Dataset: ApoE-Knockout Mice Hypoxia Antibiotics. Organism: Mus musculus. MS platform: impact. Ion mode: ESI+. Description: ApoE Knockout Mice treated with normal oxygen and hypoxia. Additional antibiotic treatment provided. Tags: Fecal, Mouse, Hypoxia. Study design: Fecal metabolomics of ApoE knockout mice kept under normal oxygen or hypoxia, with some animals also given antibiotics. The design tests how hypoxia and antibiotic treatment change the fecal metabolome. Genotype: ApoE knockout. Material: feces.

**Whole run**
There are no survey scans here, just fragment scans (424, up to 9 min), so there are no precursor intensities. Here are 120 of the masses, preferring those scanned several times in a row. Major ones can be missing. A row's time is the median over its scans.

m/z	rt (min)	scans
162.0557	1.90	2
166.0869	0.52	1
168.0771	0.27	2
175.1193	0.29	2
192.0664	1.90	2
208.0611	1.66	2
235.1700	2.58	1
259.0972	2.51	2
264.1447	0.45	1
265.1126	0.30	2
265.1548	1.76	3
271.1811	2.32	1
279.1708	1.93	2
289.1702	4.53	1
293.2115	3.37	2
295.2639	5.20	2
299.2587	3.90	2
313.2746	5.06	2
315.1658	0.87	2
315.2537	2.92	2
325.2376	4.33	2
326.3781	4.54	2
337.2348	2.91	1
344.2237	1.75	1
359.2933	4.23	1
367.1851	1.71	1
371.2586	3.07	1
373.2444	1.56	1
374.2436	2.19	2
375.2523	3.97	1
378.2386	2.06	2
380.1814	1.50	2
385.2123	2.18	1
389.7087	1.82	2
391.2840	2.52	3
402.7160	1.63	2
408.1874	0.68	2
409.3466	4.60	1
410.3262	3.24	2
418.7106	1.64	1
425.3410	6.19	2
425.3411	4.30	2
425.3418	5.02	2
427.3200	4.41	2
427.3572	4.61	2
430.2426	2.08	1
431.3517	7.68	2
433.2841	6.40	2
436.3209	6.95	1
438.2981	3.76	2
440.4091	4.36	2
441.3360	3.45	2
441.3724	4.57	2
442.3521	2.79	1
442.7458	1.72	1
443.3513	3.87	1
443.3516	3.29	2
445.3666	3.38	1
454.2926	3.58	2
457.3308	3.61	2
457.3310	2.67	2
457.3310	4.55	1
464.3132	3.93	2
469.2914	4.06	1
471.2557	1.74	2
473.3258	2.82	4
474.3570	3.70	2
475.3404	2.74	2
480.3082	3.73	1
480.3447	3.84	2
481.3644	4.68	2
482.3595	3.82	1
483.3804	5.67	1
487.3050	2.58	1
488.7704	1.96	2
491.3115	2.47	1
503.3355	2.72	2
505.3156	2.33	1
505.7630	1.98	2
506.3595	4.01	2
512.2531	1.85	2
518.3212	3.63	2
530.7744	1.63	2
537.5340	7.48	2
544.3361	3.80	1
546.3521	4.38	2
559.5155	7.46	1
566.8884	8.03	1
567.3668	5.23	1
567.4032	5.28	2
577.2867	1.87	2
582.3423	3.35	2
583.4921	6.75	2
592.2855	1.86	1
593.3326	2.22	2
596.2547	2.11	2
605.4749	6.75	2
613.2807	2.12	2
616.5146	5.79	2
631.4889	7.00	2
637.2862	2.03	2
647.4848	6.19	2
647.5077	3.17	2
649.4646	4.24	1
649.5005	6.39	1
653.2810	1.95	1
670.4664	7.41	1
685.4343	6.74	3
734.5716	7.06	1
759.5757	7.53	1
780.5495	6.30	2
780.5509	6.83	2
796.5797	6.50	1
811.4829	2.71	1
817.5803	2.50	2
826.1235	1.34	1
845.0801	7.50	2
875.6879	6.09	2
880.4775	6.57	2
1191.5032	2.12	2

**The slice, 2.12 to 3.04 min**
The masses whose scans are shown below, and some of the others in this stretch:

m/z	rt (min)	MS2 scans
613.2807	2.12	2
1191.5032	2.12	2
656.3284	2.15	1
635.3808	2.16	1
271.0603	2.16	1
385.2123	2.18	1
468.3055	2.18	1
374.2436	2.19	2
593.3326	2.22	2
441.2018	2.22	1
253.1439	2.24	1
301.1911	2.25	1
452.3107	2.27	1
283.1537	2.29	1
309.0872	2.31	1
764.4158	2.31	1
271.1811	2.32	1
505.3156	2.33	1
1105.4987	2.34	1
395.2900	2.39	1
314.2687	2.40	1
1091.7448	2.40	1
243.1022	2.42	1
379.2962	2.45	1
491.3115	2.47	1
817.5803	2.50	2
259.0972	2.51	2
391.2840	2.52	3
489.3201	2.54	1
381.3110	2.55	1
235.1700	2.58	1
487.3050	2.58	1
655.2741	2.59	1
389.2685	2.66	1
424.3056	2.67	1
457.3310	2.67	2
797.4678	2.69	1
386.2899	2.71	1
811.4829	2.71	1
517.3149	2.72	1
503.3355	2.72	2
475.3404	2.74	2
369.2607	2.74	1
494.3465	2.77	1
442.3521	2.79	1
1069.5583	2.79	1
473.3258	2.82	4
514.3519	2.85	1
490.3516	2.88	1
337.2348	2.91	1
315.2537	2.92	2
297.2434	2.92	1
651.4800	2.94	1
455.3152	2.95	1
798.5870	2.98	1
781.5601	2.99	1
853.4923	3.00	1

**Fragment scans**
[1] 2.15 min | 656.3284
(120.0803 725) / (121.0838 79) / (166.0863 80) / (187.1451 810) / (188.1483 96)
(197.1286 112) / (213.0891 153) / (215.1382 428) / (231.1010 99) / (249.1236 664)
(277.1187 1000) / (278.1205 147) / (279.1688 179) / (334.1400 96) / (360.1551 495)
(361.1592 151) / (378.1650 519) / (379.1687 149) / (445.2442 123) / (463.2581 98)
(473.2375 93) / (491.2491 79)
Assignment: Peaks explained: 277.1187 C14H17N2O4+, 187.1451 C9H19N2O2+, 120.0803 C8H10N+. Likely formula C33H45N5O9 ([M+H]+, ion C33H46N5O9+). Estimated probability 0.99. Likely class: Carboxylic acids and derivatives.
Possible structures for C33H45N5O9 [M+H]+ (probability):
- CCC(C)C(NC(=O)C(NC(=O)C(CCC(=O)O)NC(=O)C(N)Cc1ccccc1)C(C)O)C(=O)NC(Cc1ccccc1)C(=O)O (in silico) 0.12
- CC(C)CC(NC(=O)C(NC(=O)C(CCC(=O)O)NC(=O)C(N)Cc1ccccc1)C(C)O)C(=O)NC(Cc1ccccc1)C(=O)O (in silico) 0.07
- something else 0.81

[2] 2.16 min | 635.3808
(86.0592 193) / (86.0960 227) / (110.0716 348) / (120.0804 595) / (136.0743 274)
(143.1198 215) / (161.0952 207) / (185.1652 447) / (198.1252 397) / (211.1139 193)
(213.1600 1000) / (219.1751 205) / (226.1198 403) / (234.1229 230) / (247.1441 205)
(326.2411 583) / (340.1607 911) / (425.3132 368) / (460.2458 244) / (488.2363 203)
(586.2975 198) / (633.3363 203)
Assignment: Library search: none. No formula scored well. Small ions: 120.0804 C8H10N+, 86.0960 C5H12N+, 86.0592 C4H8NO+.

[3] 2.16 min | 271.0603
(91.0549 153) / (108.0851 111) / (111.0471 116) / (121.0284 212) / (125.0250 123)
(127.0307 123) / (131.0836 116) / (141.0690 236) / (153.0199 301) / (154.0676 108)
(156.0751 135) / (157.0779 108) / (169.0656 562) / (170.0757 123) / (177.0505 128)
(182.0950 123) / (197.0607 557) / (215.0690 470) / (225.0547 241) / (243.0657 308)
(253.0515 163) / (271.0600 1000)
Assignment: Fragment formulas: 243.0657 C14H11O4+, 215.0690 C13H11O3+, 197.0607 C13H9O2+, 169.0656 C12H9O+. The ion is C15H11O5+.

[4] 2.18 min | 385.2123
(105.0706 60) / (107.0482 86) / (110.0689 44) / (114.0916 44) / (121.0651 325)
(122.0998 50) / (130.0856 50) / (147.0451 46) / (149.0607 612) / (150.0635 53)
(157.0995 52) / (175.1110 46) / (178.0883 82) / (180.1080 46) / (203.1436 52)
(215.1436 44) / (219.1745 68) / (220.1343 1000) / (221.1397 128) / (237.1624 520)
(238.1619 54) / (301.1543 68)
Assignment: The ion is C22H29N2O4+. Estimated probability 0.99.

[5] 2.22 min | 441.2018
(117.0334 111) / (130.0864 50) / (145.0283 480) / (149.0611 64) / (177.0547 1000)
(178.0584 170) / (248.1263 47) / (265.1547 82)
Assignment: Assigned product ions: 177.0547 C10H9O3+, 145.0283 C9H5O2+. C24H28N2O6, [M+H]+: Diferuloyl putrescine or an isomer (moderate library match). COc1cc(C=CC(=O)NCCCCNC(=O)C=Cc2ccc(O)c(OC)c2)ccc1O. Compound class: Benzenoids / Phenols.

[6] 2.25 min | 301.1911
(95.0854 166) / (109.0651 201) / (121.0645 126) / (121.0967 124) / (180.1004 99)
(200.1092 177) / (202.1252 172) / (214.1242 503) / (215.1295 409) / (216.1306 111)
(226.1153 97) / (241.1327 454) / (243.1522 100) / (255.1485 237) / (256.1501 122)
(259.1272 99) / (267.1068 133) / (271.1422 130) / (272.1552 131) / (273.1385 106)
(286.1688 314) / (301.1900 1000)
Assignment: Peaks explained: 255.1485 C16H19N2O+, 241.1327 C15H17N2O+, 214.1242 C14H16NO+, 109.0651 C7H9O+. Ion formula probably C18H25N2O2+. Estimated probability 0.56.

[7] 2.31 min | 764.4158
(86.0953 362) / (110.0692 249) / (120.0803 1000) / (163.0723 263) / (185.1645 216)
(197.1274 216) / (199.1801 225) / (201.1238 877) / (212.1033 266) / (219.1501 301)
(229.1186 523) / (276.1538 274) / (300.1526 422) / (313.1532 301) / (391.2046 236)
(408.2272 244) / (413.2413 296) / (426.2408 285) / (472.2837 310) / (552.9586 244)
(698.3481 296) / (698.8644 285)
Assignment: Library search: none. No formula scored well. Small ions: 120.0803 C8H10N+, 86.0953 C5H12N+.

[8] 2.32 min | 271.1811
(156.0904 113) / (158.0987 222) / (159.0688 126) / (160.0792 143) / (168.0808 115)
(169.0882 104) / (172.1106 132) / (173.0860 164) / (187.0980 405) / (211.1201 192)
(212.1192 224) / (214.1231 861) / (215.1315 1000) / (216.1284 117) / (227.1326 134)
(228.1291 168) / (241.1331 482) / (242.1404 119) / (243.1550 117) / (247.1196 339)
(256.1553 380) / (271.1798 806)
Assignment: Assigned ions: 241.1331 C15H17N2O+, 214.1231 C14H16NO+, 168.0808 C12H10N+. Ion formula probably C17H23N2O+. Estimated probability 0.66.
Possible structures for C17H22N2O [M+H]+ (probability):
- 5-MeO-DALT, C=CCN(CC=C)CCc1c[nH]c2ccc(OC)cc12 0.35
- something else 0.65

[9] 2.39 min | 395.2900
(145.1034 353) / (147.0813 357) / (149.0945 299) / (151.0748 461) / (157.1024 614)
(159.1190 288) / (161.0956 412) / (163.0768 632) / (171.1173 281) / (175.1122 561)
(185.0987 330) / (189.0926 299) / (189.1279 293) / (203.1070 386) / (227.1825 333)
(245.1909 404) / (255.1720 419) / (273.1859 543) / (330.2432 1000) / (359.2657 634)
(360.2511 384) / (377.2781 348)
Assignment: Ion formula probably C22H39N2O4+. The call may need more than this one scan. Estimated probability 0.59.

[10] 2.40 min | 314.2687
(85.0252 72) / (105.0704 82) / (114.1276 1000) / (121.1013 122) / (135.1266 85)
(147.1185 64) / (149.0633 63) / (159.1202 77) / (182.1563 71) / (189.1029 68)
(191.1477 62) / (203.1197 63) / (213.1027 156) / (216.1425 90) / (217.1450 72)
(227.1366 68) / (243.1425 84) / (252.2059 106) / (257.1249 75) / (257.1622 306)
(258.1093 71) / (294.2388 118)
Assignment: Assigned product ions: 121.1013 C9H13+, 114.1276 C7H16N+, 105.0704 C8H9+. The ion is C18H36NO3+. Estimated probability 0.98.

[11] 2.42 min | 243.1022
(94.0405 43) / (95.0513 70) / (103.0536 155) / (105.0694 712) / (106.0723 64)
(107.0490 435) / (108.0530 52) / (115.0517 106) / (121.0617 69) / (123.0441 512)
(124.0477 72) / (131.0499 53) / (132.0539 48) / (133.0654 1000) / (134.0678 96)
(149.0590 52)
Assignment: Characteristic ions: 107.0490 hydroxybenzyl. C15H14O3, [M+H]+: Equol or an isomer (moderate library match). c1cc(C2COc3cc(O)ccc3C2)ccc1O. Compound class: Isoflavonoids.

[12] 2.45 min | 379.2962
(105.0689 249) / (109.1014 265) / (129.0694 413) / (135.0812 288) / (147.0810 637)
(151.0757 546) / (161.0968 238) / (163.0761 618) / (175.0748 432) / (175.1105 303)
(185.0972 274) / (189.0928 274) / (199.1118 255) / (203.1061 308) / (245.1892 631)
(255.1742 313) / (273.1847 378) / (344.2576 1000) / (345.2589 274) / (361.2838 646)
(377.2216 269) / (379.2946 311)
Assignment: Fragment formulas: 361.2838 C22H37N2O2+, 344.2576 C22H34NO2+. Ion formula probably C22H39N2O3+. Estimated probability 0.54.

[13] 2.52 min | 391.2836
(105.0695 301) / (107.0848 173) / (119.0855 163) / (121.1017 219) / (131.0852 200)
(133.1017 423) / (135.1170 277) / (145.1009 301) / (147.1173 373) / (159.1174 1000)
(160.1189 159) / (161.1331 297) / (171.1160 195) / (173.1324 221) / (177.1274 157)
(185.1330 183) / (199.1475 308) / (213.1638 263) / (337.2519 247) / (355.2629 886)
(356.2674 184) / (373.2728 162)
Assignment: Fragment formulas: 355.2629 C24H35O2+, 159.1174 C12H15+, 133.1017 C10H13+. The ion is C24H39O4+. Estimated probability 1.00. Likely class: Steroids and steroid derivatives.

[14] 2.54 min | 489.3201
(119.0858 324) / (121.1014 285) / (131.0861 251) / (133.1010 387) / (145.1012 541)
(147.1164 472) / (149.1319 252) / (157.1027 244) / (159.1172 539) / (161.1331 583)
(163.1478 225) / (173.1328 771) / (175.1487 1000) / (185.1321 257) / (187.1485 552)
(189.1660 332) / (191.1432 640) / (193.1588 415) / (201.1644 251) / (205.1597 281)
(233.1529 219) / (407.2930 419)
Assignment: Fragments: 175.1487 C13H19+, 173.1328 C13H17+. Likely formula C29H44O6 ([M+H]+, ion C29H45O6+). Estimated probability 0.91.
Possible structures for C29H44O6 [M+H]+ (probability):
- CC1(C)CCC2(C(=O)O)CCC3=C(CCC4C3(C)CCC3C4(C)CC(O)C(O)C3(C)C(=O)O)C2C1 0.16
- something else 0.84

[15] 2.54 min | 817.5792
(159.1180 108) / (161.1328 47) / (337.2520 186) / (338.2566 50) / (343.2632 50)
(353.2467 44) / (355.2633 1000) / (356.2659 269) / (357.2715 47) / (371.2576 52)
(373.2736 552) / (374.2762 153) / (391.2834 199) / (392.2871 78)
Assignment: Peaks explained: 391.2834 C24H39O4+, 373.2736 C24H37O3+, 355.2633 C24H35O2+, 337.2520 C24H33O+. Ion formula probably C48H81O10+. Estimated probability 0.72.

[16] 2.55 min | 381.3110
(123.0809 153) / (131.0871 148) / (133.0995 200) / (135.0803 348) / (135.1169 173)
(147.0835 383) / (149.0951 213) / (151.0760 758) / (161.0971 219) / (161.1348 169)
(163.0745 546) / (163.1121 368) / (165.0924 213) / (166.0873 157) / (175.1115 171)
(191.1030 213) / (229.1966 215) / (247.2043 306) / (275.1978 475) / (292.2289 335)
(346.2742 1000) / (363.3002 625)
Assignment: Assigned product ions: 363.3002 C22H39N2O2+, 346.2742 C22H36NO2+, 151.0760 C9H11O2+. Ion formula probably C22H41N2O3+. Estimated probability 0.55.

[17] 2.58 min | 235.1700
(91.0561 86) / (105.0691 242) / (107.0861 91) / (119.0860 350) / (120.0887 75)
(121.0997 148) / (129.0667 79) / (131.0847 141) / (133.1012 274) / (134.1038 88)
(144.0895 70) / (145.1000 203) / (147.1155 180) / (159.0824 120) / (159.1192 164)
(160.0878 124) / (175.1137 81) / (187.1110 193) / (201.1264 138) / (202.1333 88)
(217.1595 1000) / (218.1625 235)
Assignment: Assigned ions: 217.1595 C15H21O+, 133.1012 C10H13+, 119.0860 C9H11+, 105.0691 C8H9+. The ion is C15H23O2+. Estimated probability 1.00.

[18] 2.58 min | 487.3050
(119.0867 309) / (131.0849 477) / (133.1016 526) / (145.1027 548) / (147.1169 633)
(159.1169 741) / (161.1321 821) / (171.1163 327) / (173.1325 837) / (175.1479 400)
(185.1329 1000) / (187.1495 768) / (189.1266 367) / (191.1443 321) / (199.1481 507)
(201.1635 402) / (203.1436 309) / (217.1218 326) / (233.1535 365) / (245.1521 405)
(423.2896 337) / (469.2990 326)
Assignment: Peaks explained: 187.1495 C14H19+, 185.1329 C14H17+, 173.1325 C13H17+, 161.1321 C12H17+, 159.1169 C12H15+, 147.1169 C11H15+. The ion is C29H43O6+. Estimated probability 1.00.

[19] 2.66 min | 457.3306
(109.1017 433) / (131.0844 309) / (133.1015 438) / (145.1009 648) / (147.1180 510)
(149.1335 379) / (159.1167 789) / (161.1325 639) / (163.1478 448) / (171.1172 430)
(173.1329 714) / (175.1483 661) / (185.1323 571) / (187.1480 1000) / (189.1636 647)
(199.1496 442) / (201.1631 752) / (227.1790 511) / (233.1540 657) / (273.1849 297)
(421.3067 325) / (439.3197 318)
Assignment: Fragments: 201.1631 C15H21+, 187.1480 C14H19+, 175.1483 C13H19+, 173.1329 C13H17+, 159.1167 C12H15+, 145.1009 C11H13+. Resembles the [M+H-2H2O]+ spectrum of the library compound (CC(CCC(=O)O)C1CCC2C3C(O)C(C)C4CC(O)CCC4(C)C3CC(O)C12C, m/z 387.2894); the precursor differs by +C4H6O. Ion formula C29H45O4+. Treat the relationship as a lead only.

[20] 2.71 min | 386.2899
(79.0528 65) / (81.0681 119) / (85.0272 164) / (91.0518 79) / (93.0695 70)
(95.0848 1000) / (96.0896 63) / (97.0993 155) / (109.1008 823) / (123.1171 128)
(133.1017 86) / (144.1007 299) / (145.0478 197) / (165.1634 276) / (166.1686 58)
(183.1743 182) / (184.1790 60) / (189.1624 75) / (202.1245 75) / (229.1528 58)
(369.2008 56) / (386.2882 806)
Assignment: Fragments: 183.1743 C12H23O+, 165.1634 C12H21+, 133.1017 C10H13+, 123.1171 C9H15+, 109.1008 C8H13+, 95.0848 C7H11+. The ion is C21H40NO5+. Estimated probability 1.00.

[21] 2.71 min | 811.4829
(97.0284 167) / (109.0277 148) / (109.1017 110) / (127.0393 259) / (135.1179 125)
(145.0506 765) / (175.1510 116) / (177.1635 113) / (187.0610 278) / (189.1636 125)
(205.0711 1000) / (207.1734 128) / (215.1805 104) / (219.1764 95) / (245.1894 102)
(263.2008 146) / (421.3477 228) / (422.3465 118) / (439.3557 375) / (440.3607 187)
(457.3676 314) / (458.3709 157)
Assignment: Assigned ions: 205.0711 C8H13O6+, 145.0506 C6H9O4+. Likely formula C43H70O14 ([M+H]+, ion C43H71O14+). Estimated probability 0.93. Likely class: Prenol lipids.

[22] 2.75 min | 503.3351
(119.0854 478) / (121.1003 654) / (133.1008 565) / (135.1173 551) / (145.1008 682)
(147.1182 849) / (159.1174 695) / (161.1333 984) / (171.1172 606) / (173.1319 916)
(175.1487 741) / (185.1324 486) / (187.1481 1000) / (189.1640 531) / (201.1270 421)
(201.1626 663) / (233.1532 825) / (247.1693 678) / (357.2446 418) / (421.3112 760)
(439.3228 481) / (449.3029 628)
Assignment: Peaks explained: 421.3112 C29H41O2+, 187.1481 C14H19+, 173.1319 C13H17+, 161.1333 C12H17+. Tentative: ilexgeninA (C30H46O6, [M+H]+), CC1CCC2(C(=O)O)CCC3(C)C(=CCC4C5(C)CCC(O)C(C)(C(=O)O)C5CCC43C)C2C1(C)O, or a close isomer. (Prenol lipids)

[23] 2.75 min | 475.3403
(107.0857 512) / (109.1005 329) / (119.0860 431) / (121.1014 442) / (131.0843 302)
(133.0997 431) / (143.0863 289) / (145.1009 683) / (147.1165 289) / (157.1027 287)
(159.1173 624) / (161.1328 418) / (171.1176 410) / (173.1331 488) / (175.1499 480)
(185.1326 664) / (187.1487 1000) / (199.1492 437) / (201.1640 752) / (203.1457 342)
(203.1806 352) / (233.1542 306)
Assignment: Fragments: 201.1640 C15H21+, 187.1487 C14H19+, 185.1326 C14H17+, 159.1173 C12H15+, 145.1009 C11H13+, 107.0857 C8H11+. Likely formula C29H46O5 ([M+H]+, ion C29H47O5+). Estimated probability 0.88. Likely class: Prenol lipids.

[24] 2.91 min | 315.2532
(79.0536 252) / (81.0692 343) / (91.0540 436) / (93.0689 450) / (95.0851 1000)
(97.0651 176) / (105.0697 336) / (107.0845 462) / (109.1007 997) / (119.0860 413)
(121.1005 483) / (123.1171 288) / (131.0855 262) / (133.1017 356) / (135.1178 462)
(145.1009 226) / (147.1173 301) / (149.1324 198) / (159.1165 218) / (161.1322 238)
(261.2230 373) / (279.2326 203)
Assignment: Likely formula C18H34O4 ([M+H]+, ion C18H35O4+). Estimated probability 0.85.
Possible structures for C18H34O4 [M+H]+ (probability):
- 18-hydroxy-(9,10)-epoxy-octadecanoate, O=C(O)CCCCCCCC1OC1CCCCCCCCO 0.11
- something else 0.89

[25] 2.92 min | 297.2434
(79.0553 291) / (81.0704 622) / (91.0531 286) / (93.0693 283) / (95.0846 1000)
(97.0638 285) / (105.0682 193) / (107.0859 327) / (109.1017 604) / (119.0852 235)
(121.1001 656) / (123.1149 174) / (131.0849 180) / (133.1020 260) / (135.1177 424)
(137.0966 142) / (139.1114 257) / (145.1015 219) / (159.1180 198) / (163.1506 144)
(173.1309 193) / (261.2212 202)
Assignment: Comes out with scan 24, and the two masses fit one molecule, C18H34O4, as [M+H]+ there and [M+H-H2O]+ here. From this scan alone: Assigned ions: 135.1177 C10H15+, 121.1001 C9H13+, 109.1017 C8H13+, 107.0859 C8H11+, 95.0846 C7H11+, 81.0704 C6H9+. Tentatively the lipid FA 18:2;O (C18H32O3, [M+H]+). Estimated probability 0.53.

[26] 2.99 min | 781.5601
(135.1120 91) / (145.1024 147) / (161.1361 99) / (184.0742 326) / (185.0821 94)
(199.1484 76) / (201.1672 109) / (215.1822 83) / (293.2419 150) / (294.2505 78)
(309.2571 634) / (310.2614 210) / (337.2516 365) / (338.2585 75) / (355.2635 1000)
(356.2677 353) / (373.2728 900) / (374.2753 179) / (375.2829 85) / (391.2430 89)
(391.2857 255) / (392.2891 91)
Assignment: Assigned product ions: 391.2857 C24H39O4+, 373.2728 C24H37O3+, 355.2635 C24H35O2+, 337.2516 C24H33O+, 309.2571 C23H33+, 199.1484 C15H19+. Tentative: 12-Ketolithocholic acid (C24H38O4, [2M+H]+), CC(CCC(=O)O)C1CCC2C3CCC4CC(O)CCC4(C)C3CC(=O)C12C, or a close isomer. (Steroids and steroid derivatives)

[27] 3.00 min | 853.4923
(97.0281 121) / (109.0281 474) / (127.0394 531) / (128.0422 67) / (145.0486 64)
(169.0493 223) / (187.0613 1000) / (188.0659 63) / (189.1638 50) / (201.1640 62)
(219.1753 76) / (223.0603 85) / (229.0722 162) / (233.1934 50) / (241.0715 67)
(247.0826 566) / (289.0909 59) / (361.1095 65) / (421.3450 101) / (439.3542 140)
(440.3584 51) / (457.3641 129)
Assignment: Fragment formulas: 247.0826 C10H15O7+, 187.0613 C8H11O5+. Likely formula C45H72O15 ([M+H]+, ion C45H73O15+). Estimated probability 0.91.

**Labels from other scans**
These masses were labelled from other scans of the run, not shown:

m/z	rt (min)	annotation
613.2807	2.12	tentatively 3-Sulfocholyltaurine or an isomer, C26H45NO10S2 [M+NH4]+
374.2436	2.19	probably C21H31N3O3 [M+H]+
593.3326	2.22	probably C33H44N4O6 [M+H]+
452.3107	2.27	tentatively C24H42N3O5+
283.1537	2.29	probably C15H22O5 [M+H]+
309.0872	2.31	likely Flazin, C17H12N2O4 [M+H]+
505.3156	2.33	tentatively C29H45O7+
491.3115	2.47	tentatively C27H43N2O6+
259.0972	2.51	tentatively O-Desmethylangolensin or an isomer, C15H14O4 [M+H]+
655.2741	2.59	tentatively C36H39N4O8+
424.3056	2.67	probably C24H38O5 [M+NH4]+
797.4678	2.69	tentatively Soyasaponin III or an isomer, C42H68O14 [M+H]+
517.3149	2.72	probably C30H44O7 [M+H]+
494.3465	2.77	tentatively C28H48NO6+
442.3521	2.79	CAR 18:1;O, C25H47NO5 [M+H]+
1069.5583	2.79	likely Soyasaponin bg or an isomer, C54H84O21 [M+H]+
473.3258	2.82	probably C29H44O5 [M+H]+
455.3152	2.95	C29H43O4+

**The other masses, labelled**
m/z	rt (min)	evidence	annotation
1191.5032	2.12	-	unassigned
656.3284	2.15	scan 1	probably C33H45N5O9 [M+H]+
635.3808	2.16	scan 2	unassigned
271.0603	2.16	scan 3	probably C15H11O5+
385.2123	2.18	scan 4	C22H29N2O4+
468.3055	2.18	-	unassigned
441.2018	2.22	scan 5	tentatively Diferuloyl putrescine or an isomer, C24H28N2O6 [M+H]+
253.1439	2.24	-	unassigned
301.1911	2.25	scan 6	tentatively C18H25N2O2+
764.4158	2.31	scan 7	unassigned
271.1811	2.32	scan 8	tentatively C17H23N2O+
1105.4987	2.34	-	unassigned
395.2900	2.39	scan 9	tentatively C22H39N2O4+
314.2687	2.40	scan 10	C18H36NO3+
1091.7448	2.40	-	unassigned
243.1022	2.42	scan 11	tentatively Equol or an isomer, C15H14O3 [M+H]+
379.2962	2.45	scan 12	tentatively C22H39N2O3+
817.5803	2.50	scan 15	tentatively C48H81O10+
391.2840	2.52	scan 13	C24H39O4+
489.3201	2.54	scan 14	probably C29H44O6 [M+H]+
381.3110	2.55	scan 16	tentatively C22H41N2O3+
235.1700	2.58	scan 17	C15H23O2+
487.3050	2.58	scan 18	C29H43O6+
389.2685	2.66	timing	probably [M+H-H2O]+ of the molecule that gives 424.3056 (C24H38O5)
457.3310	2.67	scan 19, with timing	probably [M+H-H2O]+ of the molecule that gives 475.3404 (C29H46O5)
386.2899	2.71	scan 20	C21H40NO5+
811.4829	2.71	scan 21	probably C43H70O14 [M+H]+
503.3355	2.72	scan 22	tentatively ilexgeninA or an isomer, C30H46O6 [M+H]+
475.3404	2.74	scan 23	probably C29H46O5 [M+H]+
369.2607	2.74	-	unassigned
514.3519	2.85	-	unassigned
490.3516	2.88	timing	probably [M+NH4]+ of the molecule that gives 473.3258 (C29H44O5)
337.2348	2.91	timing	probably [M+Na]+ of the molecule that gives 315.2537 (C18H34O4)
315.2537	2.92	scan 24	probably C18H34O4 [M+H]+
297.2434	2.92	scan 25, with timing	tentatively FA 18:2;O, C18H32O3 [M+H]+, though it may just be [M+H-H2O]+ of the molecule that gives 315.2537 (C18H34O4)
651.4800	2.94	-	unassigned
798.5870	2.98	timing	probably [2M+NH4]+ of the molecule that gives 781.5601 (tentatively 12-Ketolithocholic acid or an isomer)
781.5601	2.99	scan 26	tentatively 12-Ketolithocholic acid or an isomer, C24H38O4 [2M+H]+
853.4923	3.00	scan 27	probably C45H72O15 [M+H]+

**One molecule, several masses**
- At 2.67 min, 2 masses probably come from one molecule, C24H38O5: 424.3056 [M+NH4]+ and 389.2685 [M+H-H2O]+.
- At 2.74 min, 2 masses probably come from one molecule, C29H46O5: 475.3404 [M+H]+ and 457.3310 [M+H-H2O]+.
- At 2.82 min, 2 masses probably come from one molecule, C29H44O5: 473.3258 [M+H]+ and 490.3516 [M+NH4]+.
- At 2.92 min, 2 masses probably come from one molecule, C18H34O4: 315.2537 [M+H]+ and 337.2348 [M+Na]+.
- At 2.99 min, 2 masses probably come from one molecule, tentatively 12-Ketolithocholic acid or an isomer (C24H38O4): 781.5601 [2M+H]+ and 798.5870 [2M+NH4]+.